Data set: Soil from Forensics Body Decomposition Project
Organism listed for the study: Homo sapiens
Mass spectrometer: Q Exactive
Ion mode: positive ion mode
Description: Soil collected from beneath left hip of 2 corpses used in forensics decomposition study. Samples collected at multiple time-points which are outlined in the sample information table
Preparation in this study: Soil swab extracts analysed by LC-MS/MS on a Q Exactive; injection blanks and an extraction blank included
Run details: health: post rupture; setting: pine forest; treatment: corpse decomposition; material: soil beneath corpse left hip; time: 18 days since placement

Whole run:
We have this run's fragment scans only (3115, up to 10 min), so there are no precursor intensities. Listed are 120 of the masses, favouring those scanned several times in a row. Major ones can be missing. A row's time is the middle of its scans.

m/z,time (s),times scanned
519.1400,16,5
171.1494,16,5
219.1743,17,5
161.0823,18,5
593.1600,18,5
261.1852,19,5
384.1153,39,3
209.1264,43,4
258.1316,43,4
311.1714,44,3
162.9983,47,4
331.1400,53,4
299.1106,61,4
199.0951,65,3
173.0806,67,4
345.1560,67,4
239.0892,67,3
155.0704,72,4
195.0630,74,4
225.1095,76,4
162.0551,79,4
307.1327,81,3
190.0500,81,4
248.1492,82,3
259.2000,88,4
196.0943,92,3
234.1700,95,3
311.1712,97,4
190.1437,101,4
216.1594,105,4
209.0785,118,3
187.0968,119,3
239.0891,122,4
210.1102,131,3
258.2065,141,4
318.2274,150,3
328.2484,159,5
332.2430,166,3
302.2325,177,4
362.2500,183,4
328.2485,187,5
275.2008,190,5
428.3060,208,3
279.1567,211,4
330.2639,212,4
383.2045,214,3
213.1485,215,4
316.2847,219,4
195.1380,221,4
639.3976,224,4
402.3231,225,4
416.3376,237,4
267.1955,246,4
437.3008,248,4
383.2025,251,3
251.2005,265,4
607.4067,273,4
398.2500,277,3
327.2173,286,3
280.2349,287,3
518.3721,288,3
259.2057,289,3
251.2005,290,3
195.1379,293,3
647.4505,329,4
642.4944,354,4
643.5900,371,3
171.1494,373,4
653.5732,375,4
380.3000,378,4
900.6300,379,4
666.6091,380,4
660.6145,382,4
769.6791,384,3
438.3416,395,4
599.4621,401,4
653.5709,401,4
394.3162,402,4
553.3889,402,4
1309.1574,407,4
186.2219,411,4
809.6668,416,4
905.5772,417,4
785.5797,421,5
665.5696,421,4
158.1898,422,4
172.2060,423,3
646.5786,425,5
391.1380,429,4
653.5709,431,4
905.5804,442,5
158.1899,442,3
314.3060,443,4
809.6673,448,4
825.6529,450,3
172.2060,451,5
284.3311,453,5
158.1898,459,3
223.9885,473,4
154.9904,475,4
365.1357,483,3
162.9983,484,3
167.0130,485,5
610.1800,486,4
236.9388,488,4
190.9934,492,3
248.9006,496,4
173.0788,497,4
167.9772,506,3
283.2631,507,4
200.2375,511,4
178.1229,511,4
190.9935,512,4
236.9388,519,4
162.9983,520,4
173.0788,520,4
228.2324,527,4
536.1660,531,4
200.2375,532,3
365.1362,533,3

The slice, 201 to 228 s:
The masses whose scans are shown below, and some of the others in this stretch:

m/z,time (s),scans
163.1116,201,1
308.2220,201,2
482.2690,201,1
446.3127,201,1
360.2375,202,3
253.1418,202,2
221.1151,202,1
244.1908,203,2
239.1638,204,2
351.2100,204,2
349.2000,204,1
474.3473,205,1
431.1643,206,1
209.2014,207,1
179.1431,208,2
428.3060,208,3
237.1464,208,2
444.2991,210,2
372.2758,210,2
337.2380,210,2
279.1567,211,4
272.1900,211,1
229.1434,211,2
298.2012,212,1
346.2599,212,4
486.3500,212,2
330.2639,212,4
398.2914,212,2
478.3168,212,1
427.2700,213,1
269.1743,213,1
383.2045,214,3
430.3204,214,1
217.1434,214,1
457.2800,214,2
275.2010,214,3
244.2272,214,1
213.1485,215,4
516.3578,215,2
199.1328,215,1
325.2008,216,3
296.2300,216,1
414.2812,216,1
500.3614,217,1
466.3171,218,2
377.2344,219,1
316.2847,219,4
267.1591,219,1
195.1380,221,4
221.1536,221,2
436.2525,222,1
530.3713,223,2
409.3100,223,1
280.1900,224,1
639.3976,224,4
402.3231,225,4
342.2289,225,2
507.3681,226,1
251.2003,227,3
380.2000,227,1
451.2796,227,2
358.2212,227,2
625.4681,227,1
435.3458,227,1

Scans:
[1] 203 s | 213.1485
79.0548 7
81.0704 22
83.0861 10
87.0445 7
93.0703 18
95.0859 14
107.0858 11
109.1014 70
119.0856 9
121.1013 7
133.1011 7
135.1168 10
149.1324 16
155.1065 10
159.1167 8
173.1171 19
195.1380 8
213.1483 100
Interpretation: The ion is C12H21O3+.
Assigned peaks: 79.0548 C6H7+; 81.0704 C6H9+; 83.0861 C6H11+; 87.0445 C4H7O2+; 93.0703 C7H9+; 95.0859 C7H11+; 107.0858 C8H11+; 109.1014 C8H13+; 119.0856 C9H11+; 149.1324 C11H17+ loss of CH2O2 + H2O; 155.1065 C9H15O2+ loss of C3H6O; 159.1167 C12H15+ loss of 3 H2O; 173.1171 C9H17O3+ loss of C3H4; 195.1380 C12H19O2+ loss of H2O; 213.1483 C12H21O3+ (precursor)

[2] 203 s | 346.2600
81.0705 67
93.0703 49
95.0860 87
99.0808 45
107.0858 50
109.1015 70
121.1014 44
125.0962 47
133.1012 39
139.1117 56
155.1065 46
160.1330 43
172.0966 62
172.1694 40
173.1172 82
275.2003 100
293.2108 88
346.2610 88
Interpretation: Tentative composition C18H36NO5+.
Assigned peaks: 81.0705 C6H9+; 93.0703 C7H9+; 95.0860 C7H11+; 99.0808 C6H11O+; 107.0858 C8H11+; 109.1015 C8H13+; 139.1117 C9H15O+; 155.1065 C9H15O2+; 160.1330 C8H18NO2+; 172.0966 C8H14NO3+; 172.1694 C10H22NO+; 173.1172 C9H17O3+; 275.2003 C18H27O2+; 293.2108 C18H29O3+ loss of 2 H2O + NH3; 346.2610 C18H36NO5+ (precursor)

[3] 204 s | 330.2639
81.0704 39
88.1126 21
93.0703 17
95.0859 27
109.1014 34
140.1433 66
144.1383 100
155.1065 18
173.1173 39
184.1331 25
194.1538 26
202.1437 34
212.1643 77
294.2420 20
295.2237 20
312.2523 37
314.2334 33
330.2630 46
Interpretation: The ion is C18H36NO4+.
Assigned peaks: 81.0704 C6H9+; 88.1126 C5H14N+; 93.0703 C7H9+; 95.0859 C7H11+; 109.1014 C8H13+; 140.1433 C9H18N+; 144.1383 C8H18NO+; 155.1065 C9H15O2+; 173.1173 C9H17O3+; 184.1331 C10H18NO2+; 202.1437 C10H20NO3+; 212.1643 C12H22NO2+; 314.2334 C17H32NO4+ loss of CH4; 330.2630 C18H36NO4+ (precursor)

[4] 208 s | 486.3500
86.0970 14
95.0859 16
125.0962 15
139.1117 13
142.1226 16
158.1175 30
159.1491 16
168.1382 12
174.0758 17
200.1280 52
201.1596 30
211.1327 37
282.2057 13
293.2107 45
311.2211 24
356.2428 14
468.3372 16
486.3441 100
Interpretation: Small ions: 142.1226 C8H16NO+, 139.1117 C9H15O+, 95.0859 C7H11+, 86.0970 C5H12N+. Formula: undetermined. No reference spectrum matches.

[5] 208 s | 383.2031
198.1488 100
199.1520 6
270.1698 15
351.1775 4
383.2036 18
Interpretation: Tentative composition C18H32NaO7+. The call may need more than this one scan. Some main peaks are unassigned, so the spectrum may be mixed.

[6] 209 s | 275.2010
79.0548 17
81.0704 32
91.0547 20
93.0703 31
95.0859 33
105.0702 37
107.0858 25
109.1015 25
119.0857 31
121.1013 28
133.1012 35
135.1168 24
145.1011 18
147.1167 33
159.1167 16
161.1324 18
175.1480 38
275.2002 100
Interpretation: Precursor ion composition C18H27O2+; no structure assigned.
Assigned peaks: 79.0548 C6H7+; 81.0704 C6H9+; 91.0547 C7H7+; 93.0703 C7H9+; 95.0859 C7H11+; 105.0702 C8H9+; 107.0858 C8H11+; 109.1015 C8H13+; 119.0857 C9H11+; 145.1011 C11H13+; 147.1167 C11H15+; 159.1167 C12H15+; 161.1324 C12H17+; 175.1480 C13H19+; 275.2002 C18H27O2+ (precursor)

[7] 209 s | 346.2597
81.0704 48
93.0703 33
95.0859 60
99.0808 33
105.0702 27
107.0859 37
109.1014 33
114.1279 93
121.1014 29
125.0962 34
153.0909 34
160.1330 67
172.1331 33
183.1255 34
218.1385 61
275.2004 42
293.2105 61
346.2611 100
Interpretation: Tentative composition C18H36NO5+.
Assigned peaks: 81.0704 C6H9+; 93.0703 C7H9+; 95.0859 C7H11+; 99.0808 C6H11O+; 105.0702 C8H9+; 107.0859 C8H11+; 109.1014 C8H13+; 114.1279 C7H16N+; 153.0909 C9H13O2+; 160.1330 C8H18NO2+; 172.1331 C9H18NO2+; 218.1385 C10H20NO4+; 275.2004 C18H27O2+; 293.2105 C18H29O3+ loss of 2 H2O + NH3; 346.2611 C18H36NO5+ (precursor)

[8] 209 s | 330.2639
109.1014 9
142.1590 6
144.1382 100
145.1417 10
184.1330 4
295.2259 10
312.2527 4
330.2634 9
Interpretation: C18H36NO4+; most likely C18H35NO4 as [M+H]+. No structure assigned.
Assigned peaks: 109.1014 C8H13+; 142.1590 C9H20N+; 144.1382 C8H18NO+; 184.1330 C10H18NO2+; 312.2527 C18H34NO3+ loss of H2O; 330.2634 C18H36NO4+ (precursor)

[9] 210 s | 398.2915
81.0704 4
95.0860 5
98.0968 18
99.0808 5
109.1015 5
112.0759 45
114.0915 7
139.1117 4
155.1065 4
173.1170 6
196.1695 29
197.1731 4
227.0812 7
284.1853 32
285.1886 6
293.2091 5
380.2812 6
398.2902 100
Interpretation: The ion is C22H40NO5+.
Assigned peaks: 81.0704 C6H9+; 95.0860 C7H11+; 98.0968 C6H12N+; 99.0808 C6H11O+; 109.1015 C8H13+; 112.0759 C6H10NO+; 114.0915 C6H12NO+; 139.1117 C9H15O+; 155.1065 C9H15O2+; 173.1170 C9H17O3+; 196.1695 C12H22NO+; 284.1853 C15H26NO4+; 380.2812 C22H38NO4+ loss of H2O; 398.2902 C22H40NO5+ (precursor)

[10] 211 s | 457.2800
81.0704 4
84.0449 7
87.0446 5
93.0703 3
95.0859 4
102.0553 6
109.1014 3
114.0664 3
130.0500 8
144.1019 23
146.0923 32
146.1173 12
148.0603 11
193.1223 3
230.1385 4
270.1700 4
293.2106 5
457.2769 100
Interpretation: Small ions: 146.0923 C5H12N3O2+, 144.1019 C7H14NO2+, 130.0500 C5H8NO3+, 114.0664 C4H8N3O+, 109.1014 C8H13+, 102.0553 C4H8NO2+, 95.0859 C7H11+, 93.0703 C7H9+, 87.0446 C4H7O2+, 84.0449 C4H6NO+, 81.0704 C6H9+. Formula: undetermined. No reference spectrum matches.

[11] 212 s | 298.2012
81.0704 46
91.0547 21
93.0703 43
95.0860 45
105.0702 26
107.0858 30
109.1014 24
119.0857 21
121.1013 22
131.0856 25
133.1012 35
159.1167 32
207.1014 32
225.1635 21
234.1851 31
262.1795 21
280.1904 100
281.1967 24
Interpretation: The ion is C16H28NO4+.
Assigned peaks: 81.0704 C6H9+; 91.0547 C7H7+; 93.0703 C7H9+; 95.0860 C7H11+; 105.0702 C8H9+; 107.0858 C8H11+; 109.1014 C8H13+; 119.0857 C9H11+; 131.0856 C10H11+; 159.1167 C12H15+; 234.1851 C15H24NO+ loss of CH2O2 + H2O; 280.1904 C16H26NO3+ loss of H2O

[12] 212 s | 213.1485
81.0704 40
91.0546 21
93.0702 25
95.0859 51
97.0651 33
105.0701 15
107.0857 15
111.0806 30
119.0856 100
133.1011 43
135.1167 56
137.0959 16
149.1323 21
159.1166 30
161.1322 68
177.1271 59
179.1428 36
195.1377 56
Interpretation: The ion is C12H21O3+.
Assigned peaks: 81.0704 C6H9+; 91.0546 C7H7+; 93.0702 C7H9+; 95.0859 C7H11+; 97.0651 C6H9O+; 105.0701 C8H9+; 107.0857 C8H11+; 111.0806 C7H11O+; 119.0856 C9H11+; 137.0959 C9H13O+ loss of C3H8O2; 149.1323 C11H17+ loss of CH2O2 + H2O; 159.1166 C12H15+ loss of 3 H2O; 177.1271 C12H17O+ loss of 2 H2O; 195.1377 C12H19O2+ loss of H2O

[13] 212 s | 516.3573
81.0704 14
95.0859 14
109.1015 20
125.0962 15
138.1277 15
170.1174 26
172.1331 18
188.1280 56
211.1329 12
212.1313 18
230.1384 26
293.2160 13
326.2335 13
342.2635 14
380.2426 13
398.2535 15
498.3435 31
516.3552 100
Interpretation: Small ions: 138.1277 C9H16N+, 109.1015 C8H13+, 95.0859 C7H11+, 81.0704 C6H9+. Formula: undetermined. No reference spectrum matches.

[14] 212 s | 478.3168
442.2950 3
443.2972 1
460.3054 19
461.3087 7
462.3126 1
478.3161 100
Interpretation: C27H44NO6+; most likely C27H43NO6 as [M+H]+. No structure assigned. Likely class: Steroids and steroid derivatives.
Possible structures for C27H43NO6 [M+H]+ (probability): Pingbeimine C, CC1CCC2N(C1)CC1C(C(O)CC3(O)C1CC1C3C(O)C(=O)C3CC(O)CCC31C)C2(C)O 0.23; CC1CCC2N(C1)CC1CC3CC4C(C(O)C(=O)C5CC(O)CCC54C)C3(O)C(O)C1C2(C)O 0.04; not listed 0.73
Assigned peaks: 442.2950 C27H40NO4+ loss of 2 H2O; 460.3054 C27H42NO5+ loss of H2O; 478.3161 C27H44NO6+ (precursor)

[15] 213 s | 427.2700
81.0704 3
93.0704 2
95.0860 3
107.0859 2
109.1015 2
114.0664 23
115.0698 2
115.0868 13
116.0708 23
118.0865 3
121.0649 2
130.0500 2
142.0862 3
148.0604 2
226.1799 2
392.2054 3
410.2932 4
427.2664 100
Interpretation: Small ions: 130.0500 C5H8NO3+, 121.0649 C8H9O+, 118.0865 C5H12NO2+, 116.0708 C5H10NO2+, 115.0868 C5H11N2O+, 114.0664 C4H8N3O+, 109.1015 C8H13+, 107.0859 C8H11+, 95.0860 C7H11+, 93.0704 C7H9+, 81.0704 C6H9+. Ranked ion formulas (unconfirmed): C24H35N4O3+ 0.23. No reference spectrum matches.

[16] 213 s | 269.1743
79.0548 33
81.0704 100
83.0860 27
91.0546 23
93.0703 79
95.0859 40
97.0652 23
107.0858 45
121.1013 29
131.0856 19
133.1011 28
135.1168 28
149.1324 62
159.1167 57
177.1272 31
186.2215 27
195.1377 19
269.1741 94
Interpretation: The ion is C15H25O4+.
Assigned peaks: 79.0548 C6H7+; 81.0704 C6H9+; 83.0860 C6H11+; 91.0546 C7H7+; 93.0703 C7H9+; 95.0859 C7H11+; 97.0652 C6H9O+; 107.0858 C8H11+; 131.0856 C10H11+; 149.1324 C11H17+; 159.1167 C12H15+; 177.1272 C12H17O+ loss of C3H8O3; 195.1377 C12H19O2+ loss of C3H6O2; 269.1741 C15H25O4+ (precursor)

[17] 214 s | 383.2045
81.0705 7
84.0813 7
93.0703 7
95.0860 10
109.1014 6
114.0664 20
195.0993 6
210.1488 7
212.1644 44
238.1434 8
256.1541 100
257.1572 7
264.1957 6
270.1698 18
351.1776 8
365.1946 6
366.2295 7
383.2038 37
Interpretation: Small ions: 114.0664 C4H8N3O+, 109.1014 C8H13+, 95.0860 C7H11+, 93.0703 C7H9+, 84.0813 C5H10N+, 81.0705 C6H9+. Ranked ion formulas (unconfirmed): C16H27N6O5+ 0.37. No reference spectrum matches.

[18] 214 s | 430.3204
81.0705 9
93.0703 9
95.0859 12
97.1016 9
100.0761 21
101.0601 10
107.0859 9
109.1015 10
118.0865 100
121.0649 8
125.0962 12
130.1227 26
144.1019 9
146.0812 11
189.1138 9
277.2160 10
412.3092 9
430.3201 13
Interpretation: Small ions: 146.0812 C6H12NO3+, 144.1019 C7H14NO2+, 130.1227 C7H16NO+, 121.0649 C8H9O+, 118.0865 C5H12NO2+, 109.1015 C8H13+, 107.0859 C8H11+, 101.0601 C5H9O2+, 100.0761 C5H10NO+, 97.1016 C7H13+, 95.0859 C7H11+, 93.0703 C7H9+, 81.0705 C6H9+. Formula: undetermined. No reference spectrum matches.

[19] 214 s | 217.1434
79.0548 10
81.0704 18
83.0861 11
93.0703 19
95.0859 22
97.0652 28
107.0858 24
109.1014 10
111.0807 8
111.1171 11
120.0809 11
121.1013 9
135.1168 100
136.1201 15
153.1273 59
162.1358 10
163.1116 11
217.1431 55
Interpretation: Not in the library, but it fragments like Dodecanedioic acid (O=C(O)CCCCCCCCCCC(=O)O) offset by -14.0157 = -CH2. 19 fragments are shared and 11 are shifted. So [M+H]+ of C11H20O4. Likely change: one CH2 fewer (demethylated form or lower homolog). The formula is firmer than the structure.
Assigned peaks: 79.0548 C6H7+; 81.0704 C6H9+; 83.0861 C6H11+; 93.0703 C7H9+; 95.0859 C7H11+; 97.0652 C6H9O+; 107.0858 C8H11+; 109.1014 C8H13+; 111.0807 C7H11O+; 111.1171 C8H15+; 153.1273 C10H17O+ loss of CH2O2 + H2O; 163.1116 C11H15O+ loss of 3 H2O; 217.1431 C11H21O4+ (precursor)

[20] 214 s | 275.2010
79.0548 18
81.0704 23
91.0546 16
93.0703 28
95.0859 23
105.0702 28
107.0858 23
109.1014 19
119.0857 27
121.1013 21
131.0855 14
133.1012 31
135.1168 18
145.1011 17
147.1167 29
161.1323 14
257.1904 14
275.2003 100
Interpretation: The ion is C18H27O2+.
Assigned peaks: 79.0548 C6H7+; 81.0704 C6H9+; 91.0546 C7H7+; 93.0703 C7H9+; 95.0859 C7H11+; 105.0702 C8H9+; 107.0858 C8H11+; 109.1014 C8H13+; 119.0857 C9H11+; 131.0855 C10H11+; 145.1011 C11H13+; 147.1167 C11H15+; 161.1323 C12H17+; 257.1904 C18H25O+ loss of H2O; 275.2003 C18H27O2+ (precursor)

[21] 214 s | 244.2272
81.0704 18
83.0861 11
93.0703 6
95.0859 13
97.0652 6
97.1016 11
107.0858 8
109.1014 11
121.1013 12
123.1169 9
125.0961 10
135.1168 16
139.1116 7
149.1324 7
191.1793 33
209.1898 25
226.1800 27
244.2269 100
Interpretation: The ion is C14H30NO2+.
Assigned peaks: 81.0704 C6H9+; 83.0861 C6H11+; 93.0703 C7H9+; 95.0859 C7H11+; 97.0652 C6H9O+; 97.1016 C7H13+; 107.0858 C8H11+; 109.1014 C8H13+; 123.1169 C9H15+; 149.1324 C11H17+; 191.1793 C14H23+ loss of 2 H2O + NH3; 209.1898 C14H25O+ loss of H2O + NH3; 244.2269 C14H30NO2+ (precursor)

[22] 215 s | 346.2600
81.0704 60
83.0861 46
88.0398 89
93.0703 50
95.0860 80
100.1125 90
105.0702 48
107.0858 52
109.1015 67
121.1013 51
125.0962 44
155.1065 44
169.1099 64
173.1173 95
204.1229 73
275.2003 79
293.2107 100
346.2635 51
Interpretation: Small ions: 173.1173 C9H17O3+, 109.1015 C8H13+, 107.0858 C8H11+, 105.0702 C8H9+, 100.1125 C6H14N+, 95.0860 C7H11+, 93.0703 C7H9+, 88.0398 C3H6NO2+, 83.0861 C6H11+, 81.0704 C6H9+. Ranked ion formulas (unconfirmed): C18H36NO5+ 0.41. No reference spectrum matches.

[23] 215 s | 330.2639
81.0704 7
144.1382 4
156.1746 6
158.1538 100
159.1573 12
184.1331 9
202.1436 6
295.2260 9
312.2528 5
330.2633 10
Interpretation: C18H36NO4+; most likely C18H35NO4 as [M+H]+. No structure assigned.
Assigned peaks: 81.0704 C6H9+; 144.1382 C8H18NO+; 156.1746 C10H22N+; 158.1538 C9H20NO+; 184.1331 C10H18NO2+; 202.1436 C10H20NO3+; 312.2528 C18H34NO3+ loss of H2O; 330.2633 C18H36NO4+ (precursor)

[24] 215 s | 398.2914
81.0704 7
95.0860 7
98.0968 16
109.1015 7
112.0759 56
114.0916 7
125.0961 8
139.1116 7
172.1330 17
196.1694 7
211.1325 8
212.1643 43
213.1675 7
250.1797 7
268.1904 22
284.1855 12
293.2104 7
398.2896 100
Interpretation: The ion is C22H40NO5+.
Assigned peaks: 81.0704 C6H9+; 95.0860 C7H11+; 98.0968 C6H12N+; 109.1015 C8H13+; 112.0759 C6H10NO+; 114.0916 C6H12NO+; 139.1116 C9H15O+; 172.1330 C9H18NO2+; 196.1694 C12H22NO+; 211.1325 C12H19O3+; 212.1643 C12H22NO2+; 250.1797 C15H24NO2+; 268.1904 C15H26NO3+; 284.1855 C15H26NO4+; 398.2896 C22H40NO5+ (precursor)

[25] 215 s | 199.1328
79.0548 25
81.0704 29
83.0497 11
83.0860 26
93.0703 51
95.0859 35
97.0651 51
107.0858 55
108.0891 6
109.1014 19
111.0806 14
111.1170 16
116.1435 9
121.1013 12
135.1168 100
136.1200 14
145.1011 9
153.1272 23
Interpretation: Elutes with scan 19, and the two masses fit one molecule, C11H20O4, as [M+H]+ there and [M+H-H2O]+ here. So this ion is probably C11H19O3+.
Assigned peaks: 79.0548 C6H7+; 81.0704 C6H9+; 83.0497 C5H7O+; 83.0860 C6H11+; 93.0703 C7H9+; 95.0859 C7H11+; 97.0651 C6H9O+; 107.0858 C8H11+ loss of C3H8O3; 109.1014 C8H13+ loss of C3H6O3; 111.0806 C7H11O+ loss of C4H8O2; 111.1170 C8H15+ loss of C3H4O3; 145.1011 C11H13+ loss of 3 H2O; 153.1272 C10H17O+ loss of CH2O2

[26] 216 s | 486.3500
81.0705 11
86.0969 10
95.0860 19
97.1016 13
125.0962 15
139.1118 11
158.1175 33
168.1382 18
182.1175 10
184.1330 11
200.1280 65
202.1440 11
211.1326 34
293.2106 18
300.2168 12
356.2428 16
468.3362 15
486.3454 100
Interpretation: Small ions: 139.1118 C9H15O+, 97.1016 C7H13+, 95.0860 C7H11+, 86.0969 C5H12N+, 81.0705 C6H9+. Formula: undetermined. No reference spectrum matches.

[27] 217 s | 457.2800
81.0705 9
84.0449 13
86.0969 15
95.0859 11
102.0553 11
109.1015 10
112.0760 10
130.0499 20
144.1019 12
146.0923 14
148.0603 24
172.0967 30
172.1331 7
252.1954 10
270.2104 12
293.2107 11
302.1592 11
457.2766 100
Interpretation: Small ions: 146.0923 C5H12N3O2+, 144.1019 C7H14NO2+, 130.0499 C5H8NO3+, 112.0760 C6H10NO+, 109.1015 C8H13+, 102.0553 C4H8NO2+, 95.0859 C7H11+, 86.0969 C5H12N+, 84.0449 C4H6NO+, 81.0705 C6H9+. Formula: undetermined. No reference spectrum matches.

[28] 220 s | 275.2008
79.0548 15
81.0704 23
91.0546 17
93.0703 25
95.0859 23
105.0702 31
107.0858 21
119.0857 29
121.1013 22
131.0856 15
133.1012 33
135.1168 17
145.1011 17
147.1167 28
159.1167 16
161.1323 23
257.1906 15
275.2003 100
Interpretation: The ion is C18H27O2+.
Assigned peaks: 79.0548 C6H7+; 81.0704 C6H9+; 91.0546 C7H7+; 93.0703 C7H9+; 95.0859 C7H11+; 105.0702 C8H9+; 107.0858 C8H11+; 119.0857 C9H11+; 131.0856 C10H11+; 145.1011 C11H13+; 147.1167 C11H15+; 159.1167 C12H15+; 161.1323 C12H17+; 257.1906 C18H25O+ loss of H2O; 275.2003 C18H27O2+ (precursor)

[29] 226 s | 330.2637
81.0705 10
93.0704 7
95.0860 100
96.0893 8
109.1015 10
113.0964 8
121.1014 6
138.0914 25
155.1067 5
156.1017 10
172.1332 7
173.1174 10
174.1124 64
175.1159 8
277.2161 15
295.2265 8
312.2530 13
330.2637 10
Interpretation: The ion is C18H36NO4+.
Assigned peaks: 81.0705 C6H9+; 93.0704 C7H9+; 95.0860 C7H11+; 109.1015 C8H13+; 113.0964 C7H13O+; 138.0914 C8H12NO+; 155.1067 C9H15O2+; 156.1017 C8H14NO2+; 172.1332 C9H18NO2+; 173.1174 C9H17O3+; 174.1124 C8H16NO3+; 277.2161 C18H29O2+ loss of 2 H2O + NH3; 295.2265 C18H31O3+ loss of H2O + NH3; 312.2530 C18H34NO3+ loss of H2O; 330.2637 C18H36NO4+ (precursor)

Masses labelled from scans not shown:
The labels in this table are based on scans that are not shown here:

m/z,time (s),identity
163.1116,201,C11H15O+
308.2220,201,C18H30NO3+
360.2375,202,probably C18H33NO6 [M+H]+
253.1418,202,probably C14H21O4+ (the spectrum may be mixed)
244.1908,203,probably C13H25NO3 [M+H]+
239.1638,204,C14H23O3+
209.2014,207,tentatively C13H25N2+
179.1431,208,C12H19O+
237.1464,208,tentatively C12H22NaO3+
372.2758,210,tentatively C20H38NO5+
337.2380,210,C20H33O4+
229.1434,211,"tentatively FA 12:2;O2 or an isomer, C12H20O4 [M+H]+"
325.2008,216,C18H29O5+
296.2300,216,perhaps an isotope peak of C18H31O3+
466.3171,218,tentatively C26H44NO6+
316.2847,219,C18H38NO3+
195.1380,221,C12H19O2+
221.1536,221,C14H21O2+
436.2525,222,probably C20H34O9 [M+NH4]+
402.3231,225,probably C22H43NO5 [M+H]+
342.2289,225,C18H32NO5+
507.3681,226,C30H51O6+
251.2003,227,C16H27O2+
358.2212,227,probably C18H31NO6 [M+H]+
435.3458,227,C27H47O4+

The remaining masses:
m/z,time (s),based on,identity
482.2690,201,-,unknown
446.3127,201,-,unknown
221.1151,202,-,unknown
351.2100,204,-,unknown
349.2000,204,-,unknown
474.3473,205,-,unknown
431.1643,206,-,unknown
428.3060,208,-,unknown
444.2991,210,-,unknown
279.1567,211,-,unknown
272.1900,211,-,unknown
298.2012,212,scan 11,C16H28NO4+
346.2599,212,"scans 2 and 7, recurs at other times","tentatively C18H36NO5+ (perhaps background, or a peak's tail)"
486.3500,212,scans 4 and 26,unknown
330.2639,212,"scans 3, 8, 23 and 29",probably C18H35NO4 [M+H]+
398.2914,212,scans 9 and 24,C22H40NO5+
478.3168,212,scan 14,probably C27H43NO6 [M+H]+
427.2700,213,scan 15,unknown
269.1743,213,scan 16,C15H25O4+
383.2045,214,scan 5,tentatively C18H32NaO7+ (the spectrum may be mixed)
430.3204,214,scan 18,unknown
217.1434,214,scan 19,probably C11H20O4 [M+H]+
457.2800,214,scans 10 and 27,unknown
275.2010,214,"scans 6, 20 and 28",C18H27O2+
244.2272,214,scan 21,C14H30NO2+
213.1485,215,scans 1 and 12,C12H21O3+
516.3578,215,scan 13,unknown
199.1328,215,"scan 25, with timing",probably [M+H-H2O]+ of the molecule that gives 217.1434 (C11H20O4)
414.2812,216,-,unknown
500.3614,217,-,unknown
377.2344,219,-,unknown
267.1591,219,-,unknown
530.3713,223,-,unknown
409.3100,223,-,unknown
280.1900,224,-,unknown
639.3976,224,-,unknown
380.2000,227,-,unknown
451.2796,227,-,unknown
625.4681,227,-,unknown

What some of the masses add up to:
- At 214 s, 2 masses probably come from one molecule, C11H20O4: 217.1434 [M+H]+ and 199.1328 [M+H-H2O]+.